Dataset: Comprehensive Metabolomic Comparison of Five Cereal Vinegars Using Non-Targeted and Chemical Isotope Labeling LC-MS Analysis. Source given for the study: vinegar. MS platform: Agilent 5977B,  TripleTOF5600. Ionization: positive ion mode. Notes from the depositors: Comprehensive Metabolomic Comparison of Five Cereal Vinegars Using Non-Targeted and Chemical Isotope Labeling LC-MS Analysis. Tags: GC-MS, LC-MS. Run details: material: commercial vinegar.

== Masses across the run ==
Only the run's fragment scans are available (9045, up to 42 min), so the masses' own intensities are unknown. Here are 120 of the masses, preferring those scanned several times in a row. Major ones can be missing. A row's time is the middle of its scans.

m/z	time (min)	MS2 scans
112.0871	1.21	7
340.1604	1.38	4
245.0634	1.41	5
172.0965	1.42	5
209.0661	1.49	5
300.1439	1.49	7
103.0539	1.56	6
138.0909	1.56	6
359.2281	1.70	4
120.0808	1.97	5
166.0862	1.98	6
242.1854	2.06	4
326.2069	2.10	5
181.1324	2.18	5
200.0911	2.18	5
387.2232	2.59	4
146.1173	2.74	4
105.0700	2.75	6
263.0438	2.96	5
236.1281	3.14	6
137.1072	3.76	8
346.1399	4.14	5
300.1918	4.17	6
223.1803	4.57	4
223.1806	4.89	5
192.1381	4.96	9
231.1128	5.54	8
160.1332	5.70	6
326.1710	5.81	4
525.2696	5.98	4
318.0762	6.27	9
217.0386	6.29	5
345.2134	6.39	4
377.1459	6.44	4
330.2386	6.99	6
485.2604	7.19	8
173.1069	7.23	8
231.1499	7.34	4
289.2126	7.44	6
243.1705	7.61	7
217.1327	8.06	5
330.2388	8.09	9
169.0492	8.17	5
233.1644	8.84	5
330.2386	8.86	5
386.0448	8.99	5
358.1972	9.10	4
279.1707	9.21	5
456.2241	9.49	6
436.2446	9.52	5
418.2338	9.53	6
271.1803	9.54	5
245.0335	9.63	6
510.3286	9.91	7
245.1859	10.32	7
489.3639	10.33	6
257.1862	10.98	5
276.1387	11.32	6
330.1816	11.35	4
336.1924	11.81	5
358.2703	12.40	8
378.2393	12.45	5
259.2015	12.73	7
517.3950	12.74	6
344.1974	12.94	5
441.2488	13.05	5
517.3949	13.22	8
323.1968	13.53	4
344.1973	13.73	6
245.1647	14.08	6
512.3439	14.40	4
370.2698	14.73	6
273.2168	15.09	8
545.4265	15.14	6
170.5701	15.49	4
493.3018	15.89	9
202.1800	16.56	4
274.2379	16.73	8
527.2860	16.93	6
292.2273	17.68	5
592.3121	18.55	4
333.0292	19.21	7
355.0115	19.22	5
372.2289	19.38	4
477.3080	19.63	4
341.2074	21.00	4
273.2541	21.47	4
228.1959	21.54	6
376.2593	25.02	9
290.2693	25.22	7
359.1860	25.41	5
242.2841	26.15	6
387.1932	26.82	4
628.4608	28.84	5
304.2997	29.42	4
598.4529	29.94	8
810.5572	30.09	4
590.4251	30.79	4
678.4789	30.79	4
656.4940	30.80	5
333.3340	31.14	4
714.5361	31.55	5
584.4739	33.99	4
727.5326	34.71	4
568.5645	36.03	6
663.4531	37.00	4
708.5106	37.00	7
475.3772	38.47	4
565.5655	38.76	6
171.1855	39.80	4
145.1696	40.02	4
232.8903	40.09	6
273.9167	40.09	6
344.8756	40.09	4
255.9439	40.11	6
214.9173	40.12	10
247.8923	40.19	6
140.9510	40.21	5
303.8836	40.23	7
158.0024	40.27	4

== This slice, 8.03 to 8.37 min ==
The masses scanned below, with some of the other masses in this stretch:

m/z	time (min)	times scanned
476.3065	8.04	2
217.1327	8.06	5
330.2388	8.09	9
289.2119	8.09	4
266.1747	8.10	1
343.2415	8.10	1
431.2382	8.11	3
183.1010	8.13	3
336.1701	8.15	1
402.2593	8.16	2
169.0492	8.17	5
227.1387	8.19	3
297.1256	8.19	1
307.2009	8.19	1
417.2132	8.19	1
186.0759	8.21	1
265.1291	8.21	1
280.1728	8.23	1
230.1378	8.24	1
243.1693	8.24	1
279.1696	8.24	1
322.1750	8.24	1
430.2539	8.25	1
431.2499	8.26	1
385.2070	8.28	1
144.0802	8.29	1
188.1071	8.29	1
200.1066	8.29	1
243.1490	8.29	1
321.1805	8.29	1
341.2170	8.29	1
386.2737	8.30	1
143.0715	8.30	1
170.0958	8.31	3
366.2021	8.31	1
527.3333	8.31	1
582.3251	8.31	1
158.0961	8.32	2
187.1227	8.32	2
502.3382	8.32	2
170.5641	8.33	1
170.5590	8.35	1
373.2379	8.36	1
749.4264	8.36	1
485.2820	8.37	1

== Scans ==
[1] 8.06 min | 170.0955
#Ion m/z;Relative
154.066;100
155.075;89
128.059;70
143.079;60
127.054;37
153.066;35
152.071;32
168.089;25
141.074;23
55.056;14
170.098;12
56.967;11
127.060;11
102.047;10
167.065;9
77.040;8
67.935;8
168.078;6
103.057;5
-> Ion formula C12H12N+; adduct and structure open. Much of the strong signal is not assigned to this ion.

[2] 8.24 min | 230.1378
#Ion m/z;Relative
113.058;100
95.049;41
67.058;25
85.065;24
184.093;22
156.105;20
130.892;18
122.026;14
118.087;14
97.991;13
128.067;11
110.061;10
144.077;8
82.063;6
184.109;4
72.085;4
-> Best ion formula, uncertain: C11H20NO4+. This spectrum alone may not be enough to confirm it.

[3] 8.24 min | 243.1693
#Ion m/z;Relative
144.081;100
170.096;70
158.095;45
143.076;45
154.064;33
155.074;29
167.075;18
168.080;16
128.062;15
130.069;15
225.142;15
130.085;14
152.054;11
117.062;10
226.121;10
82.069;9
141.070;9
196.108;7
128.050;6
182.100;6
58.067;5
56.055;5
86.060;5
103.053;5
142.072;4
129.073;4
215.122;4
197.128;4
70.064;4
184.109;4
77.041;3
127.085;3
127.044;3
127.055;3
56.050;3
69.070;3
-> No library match. No formula scored well. Fragments with one fitting formula: 86.060 C4H8NO+.

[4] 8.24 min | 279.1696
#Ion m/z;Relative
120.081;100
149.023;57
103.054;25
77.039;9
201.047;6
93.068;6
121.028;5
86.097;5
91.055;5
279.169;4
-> Ion C15H23N2O3+, likely [M+H]+ of C15H22N2O3; structure open. (p = 0.99). Likely class: Carboxylic acids and derivatives.
Structure candidates for C15H22N2O3 [M+H]+, most likely first:
  0.05 H-Leu-Phe-OH, CC(C)CC(N)C(=O)NC(Cc1ccccc1)C(=O)O
  0.05 H-Phe-Leu-OH, CC(C)CC(NC(=O)C(N)Cc1ccccc1)C(=O)O
  0.90 none of these
Assigned peaks:
  77.039 C6H5+
  86.097 C5H12N+
  91.055 C7H7+
  103.054 C8H7+
  120.081 C8H10N+
  121.028 C7H5O2+
  149.023 C8H5O3+
  279.169 precursor

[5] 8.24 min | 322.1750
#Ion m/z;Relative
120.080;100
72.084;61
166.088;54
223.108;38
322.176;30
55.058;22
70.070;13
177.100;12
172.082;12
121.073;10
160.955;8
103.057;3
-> Best ion formula, uncertain: C16H24N3O4+. This spectrum alone may not be enough to confirm it.

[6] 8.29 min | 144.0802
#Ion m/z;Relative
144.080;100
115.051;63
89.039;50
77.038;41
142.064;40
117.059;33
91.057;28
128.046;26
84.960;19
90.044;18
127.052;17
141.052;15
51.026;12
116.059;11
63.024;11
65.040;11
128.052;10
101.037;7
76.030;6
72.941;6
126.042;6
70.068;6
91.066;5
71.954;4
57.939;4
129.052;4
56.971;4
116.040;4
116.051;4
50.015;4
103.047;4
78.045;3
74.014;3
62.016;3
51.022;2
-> Best ion formula, uncertain: C10H10N+. Possibly formed in the source.

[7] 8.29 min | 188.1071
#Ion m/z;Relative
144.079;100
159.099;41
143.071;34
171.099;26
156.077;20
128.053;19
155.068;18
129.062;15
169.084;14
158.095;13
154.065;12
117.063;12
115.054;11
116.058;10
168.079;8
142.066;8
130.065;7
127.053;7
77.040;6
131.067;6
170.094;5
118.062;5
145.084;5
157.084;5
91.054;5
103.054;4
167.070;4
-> Ion C12H14NO+, likely [M+H]+ of C12H13NO; structure open. Much of the strong signal is not assigned to this ion.

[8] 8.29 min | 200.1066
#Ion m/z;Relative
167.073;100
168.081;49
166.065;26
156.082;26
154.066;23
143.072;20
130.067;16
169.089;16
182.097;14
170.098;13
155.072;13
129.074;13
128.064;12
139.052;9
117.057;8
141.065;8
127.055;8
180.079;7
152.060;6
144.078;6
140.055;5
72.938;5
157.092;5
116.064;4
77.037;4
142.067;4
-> Ion formula C13H14NO+; adduct and structure open. (p = 0.99).
Assigned peaks:
  127.055 C10H7+ (loss of C3H7NO)
  142.067 C10H8N+ (loss of C3H6O)
  154.066 C11H8N+ (loss of C2H6O)
  155.072 C11H9N+•
  166.065 C12H8N+
  167.073 C12H9N+•
  168.081 C12H10N+ (loss of CH4O)
  169.089 C12H11N+•
  182.097 C13H12N+ (loss of H2O)

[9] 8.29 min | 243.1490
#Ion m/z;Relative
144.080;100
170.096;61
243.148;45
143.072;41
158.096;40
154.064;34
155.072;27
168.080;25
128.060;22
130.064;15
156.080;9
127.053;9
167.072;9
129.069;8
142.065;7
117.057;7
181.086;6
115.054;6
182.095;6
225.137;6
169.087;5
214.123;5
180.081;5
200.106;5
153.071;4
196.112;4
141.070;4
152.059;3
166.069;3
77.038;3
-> Ion C15H19N2O+, likely [M+H]+ of C15H18N2O; structure open. (p = 0.98).
Assigned peaks:
  115.054 C9H7+
  129.069 C10H9+
  130.064 C9H8N+
  142.065 C10H8N+
  143.072 C10H9N+•
  144.080 C10H10N+ (loss of C5H9NO)
  153.071 C12H9+ (loss of C3H10N2O)
  155.072 C11H9N+•
  158.096 C11H12N+ (loss of C4H7NO)
  168.080 C12H10N+ (loss of C3H9NO)
  170.096 C12H12N+ (loss of C3H7NO)
  180.081 C13H10N+
  182.095 C13H12N+ (loss of C2H7NO)
  214.123 C14H16NO+ (loss of CH3N)
  243.148 precursor

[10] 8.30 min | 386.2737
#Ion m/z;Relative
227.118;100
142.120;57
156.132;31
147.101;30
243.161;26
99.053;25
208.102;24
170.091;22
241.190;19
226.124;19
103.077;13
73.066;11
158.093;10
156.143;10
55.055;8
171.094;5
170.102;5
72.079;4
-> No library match. No formula scored well. Fragments with one fitting formula: 103.077 C5H11O2+, 73.066 C4H9O+, 55.055 C4H7+.

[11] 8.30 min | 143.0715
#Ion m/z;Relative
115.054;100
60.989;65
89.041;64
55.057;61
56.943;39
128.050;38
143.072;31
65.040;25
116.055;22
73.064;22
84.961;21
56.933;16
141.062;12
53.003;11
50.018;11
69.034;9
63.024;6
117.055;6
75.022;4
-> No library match. No formula scored well. Precursor loses 3 H2O to 89.041. Fragments with one fitting formula: 117.055 C5H9O3+, 69.034 C4H5O+.

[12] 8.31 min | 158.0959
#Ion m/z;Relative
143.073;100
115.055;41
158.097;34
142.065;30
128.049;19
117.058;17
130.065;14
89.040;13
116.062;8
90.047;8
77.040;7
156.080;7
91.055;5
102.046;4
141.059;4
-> Ion formula C11H12N+; adduct and structure open. (p = 1.00).
Assigned peaks:
  77.040 C6H5+ (loss of C5H7N)
  89.040 C7H5+ (loss of C4H7N)
  91.055 C7H7+ (loss of C4H5N)
  115.055 C9H7+ (loss of C2H5N)
  117.058 C8H7N+•
  128.049 C9H6N+ (loss of C2H6)
  130.065 C9H8N+ (loss of C2H4)
  142.065 C10H8N+ (loss of CH4)
  143.073 C10H9N+•
  158.097 precursor

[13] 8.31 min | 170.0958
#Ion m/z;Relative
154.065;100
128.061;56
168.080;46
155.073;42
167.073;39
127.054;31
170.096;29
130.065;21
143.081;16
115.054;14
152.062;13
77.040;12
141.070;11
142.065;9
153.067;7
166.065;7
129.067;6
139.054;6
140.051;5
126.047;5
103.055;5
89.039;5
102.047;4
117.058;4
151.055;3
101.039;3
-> Ion formula C12H12N+; adduct and structure open. (p = 1.00).
Assigned peaks:
  89.039 C7H5+ (loss of C5H7N)
  103.055 C8H7+ (loss of C4H5N)
  115.054 C9H7+ (loss of C3H5N)
  127.054 C10H7+ (loss of C2H5N)
  130.065 C9H8N+ (loss of C3H4)
  139.054 C11H7+ (loss of CH5N)
  141.070 C11H9+ (loss of CH3N)
  142.065 C10H8N+ (loss of C2H4)
  152.062 C12H8+•
  154.065 C11H8N+ (loss of CH4)
  155.073 C11H9N+•
  170.096 precursor

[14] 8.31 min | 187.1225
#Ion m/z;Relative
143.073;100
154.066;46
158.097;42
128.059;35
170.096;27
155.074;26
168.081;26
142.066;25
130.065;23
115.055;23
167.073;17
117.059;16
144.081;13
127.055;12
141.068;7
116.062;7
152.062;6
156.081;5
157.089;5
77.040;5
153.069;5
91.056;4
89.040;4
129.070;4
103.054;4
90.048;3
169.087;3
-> Ion formula C12H15N2+; adduct and structure open. (p = 1.00).
Assigned peaks:
  115.055 C9H7+ (loss of C3H8N2)
  117.059 C8H7N+•
  127.055 C10H7+ (loss of C2H8N2)
  129.070 C10H9+ (loss of C2H6N2)
  130.065 C9H8N+ (loss of C3H7N)
  142.066 C10H8N+ (loss of C2H7N)
  143.073 C10H9N+•
  144.081 C10H10N+ (loss of C2H5N)
  155.074 C11H9N+•
  156.081 C11H10N+ (loss of CH5N)
  158.097 C11H12N+ (loss of CH3N)
  170.096 C12H12N+ (loss of NH3)

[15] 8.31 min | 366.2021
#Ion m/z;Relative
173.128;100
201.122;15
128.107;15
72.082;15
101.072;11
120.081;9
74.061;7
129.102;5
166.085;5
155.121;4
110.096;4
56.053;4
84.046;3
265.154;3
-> Ion formula C18H28N3O5+; adduct and structure open. (p = 1.00). Likely class: Polypeptides.
Assigned peaks:
  74.061 C3H8NO+
  101.072 C4H9N2O+
  120.081 C8H10N+
  128.107 C7H14NO+
  129.102 C6H13N2O+
  173.128 C8H17N2O2+

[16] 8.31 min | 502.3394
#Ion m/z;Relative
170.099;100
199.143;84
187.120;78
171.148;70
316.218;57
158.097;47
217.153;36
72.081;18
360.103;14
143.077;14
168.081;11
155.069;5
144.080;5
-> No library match. No formula scored well. Fragments with one fitting formula: 158.097 C11H12N+, 72.081 C4H10N+.

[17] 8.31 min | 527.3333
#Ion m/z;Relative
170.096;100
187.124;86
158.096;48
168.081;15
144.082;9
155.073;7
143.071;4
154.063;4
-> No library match. No formula scored well. Fragments with one fitting formula: 170.096 C12H12N+, 158.096 C11H12N+.

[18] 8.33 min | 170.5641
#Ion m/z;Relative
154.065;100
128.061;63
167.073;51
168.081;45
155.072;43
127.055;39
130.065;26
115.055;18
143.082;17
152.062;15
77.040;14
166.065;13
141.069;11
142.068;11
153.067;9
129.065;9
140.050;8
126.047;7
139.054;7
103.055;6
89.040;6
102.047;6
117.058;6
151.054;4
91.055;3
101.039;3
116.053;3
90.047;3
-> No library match. No formula scored well.

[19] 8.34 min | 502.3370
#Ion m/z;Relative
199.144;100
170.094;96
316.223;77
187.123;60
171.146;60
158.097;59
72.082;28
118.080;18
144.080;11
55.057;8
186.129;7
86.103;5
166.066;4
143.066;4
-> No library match. No formula scored well. Fragments with one fitting formula: 158.097 C11H12N+, 72.082 C4H10N+.

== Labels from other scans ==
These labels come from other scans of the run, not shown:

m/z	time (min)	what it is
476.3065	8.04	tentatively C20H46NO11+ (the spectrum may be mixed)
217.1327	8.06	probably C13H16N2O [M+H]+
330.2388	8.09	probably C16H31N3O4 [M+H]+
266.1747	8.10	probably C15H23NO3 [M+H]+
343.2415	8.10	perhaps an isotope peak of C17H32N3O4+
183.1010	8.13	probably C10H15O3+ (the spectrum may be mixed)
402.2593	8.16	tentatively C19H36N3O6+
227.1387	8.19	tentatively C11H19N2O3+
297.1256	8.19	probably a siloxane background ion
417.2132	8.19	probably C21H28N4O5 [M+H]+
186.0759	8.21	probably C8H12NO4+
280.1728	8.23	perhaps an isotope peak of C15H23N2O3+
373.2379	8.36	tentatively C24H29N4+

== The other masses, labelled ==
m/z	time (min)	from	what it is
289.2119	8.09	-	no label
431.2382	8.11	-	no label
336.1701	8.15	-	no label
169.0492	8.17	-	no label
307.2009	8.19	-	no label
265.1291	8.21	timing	probably [M+Na]+ of the molecule that gives 243.1490 (C15H18N2O)
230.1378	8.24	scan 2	tentatively C11H20NO4+
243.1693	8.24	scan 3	no label
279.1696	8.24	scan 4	probably C15H22N2O3 [M+H]+
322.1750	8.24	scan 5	tentatively C16H24N3O4+
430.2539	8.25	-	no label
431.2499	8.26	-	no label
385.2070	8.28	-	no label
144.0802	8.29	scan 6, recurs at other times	tentatively C10H10N+ (perhaps background, or a peak's tail)
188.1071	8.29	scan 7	probably C12H13NO [M+H]+ (the spectrum may be mixed)
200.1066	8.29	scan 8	C13H14NO+
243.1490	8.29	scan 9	probably C15H18N2O [M+H]+
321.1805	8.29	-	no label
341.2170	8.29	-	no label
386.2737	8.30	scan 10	no label
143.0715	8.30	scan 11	no label
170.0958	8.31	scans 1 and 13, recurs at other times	probably C12H12N+ (the spectrum may be mixed) (perhaps background, or a peak's tail)
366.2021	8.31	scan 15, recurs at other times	C18H28N3O5+ (perhaps background, or a peak's tail)
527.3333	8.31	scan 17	no label
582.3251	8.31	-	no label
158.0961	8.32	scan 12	C11H12N+
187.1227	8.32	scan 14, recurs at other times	C12H15N2+ (perhaps background, or a peak's tail)
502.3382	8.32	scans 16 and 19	no label
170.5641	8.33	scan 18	no label
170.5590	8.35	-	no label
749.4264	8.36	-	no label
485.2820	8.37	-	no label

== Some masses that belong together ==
- At 8.29 min, 2 masses probably come from one molecule, C15H18N2O: 243.1490 [M+H]+ and 265.1291 [M+Na]+.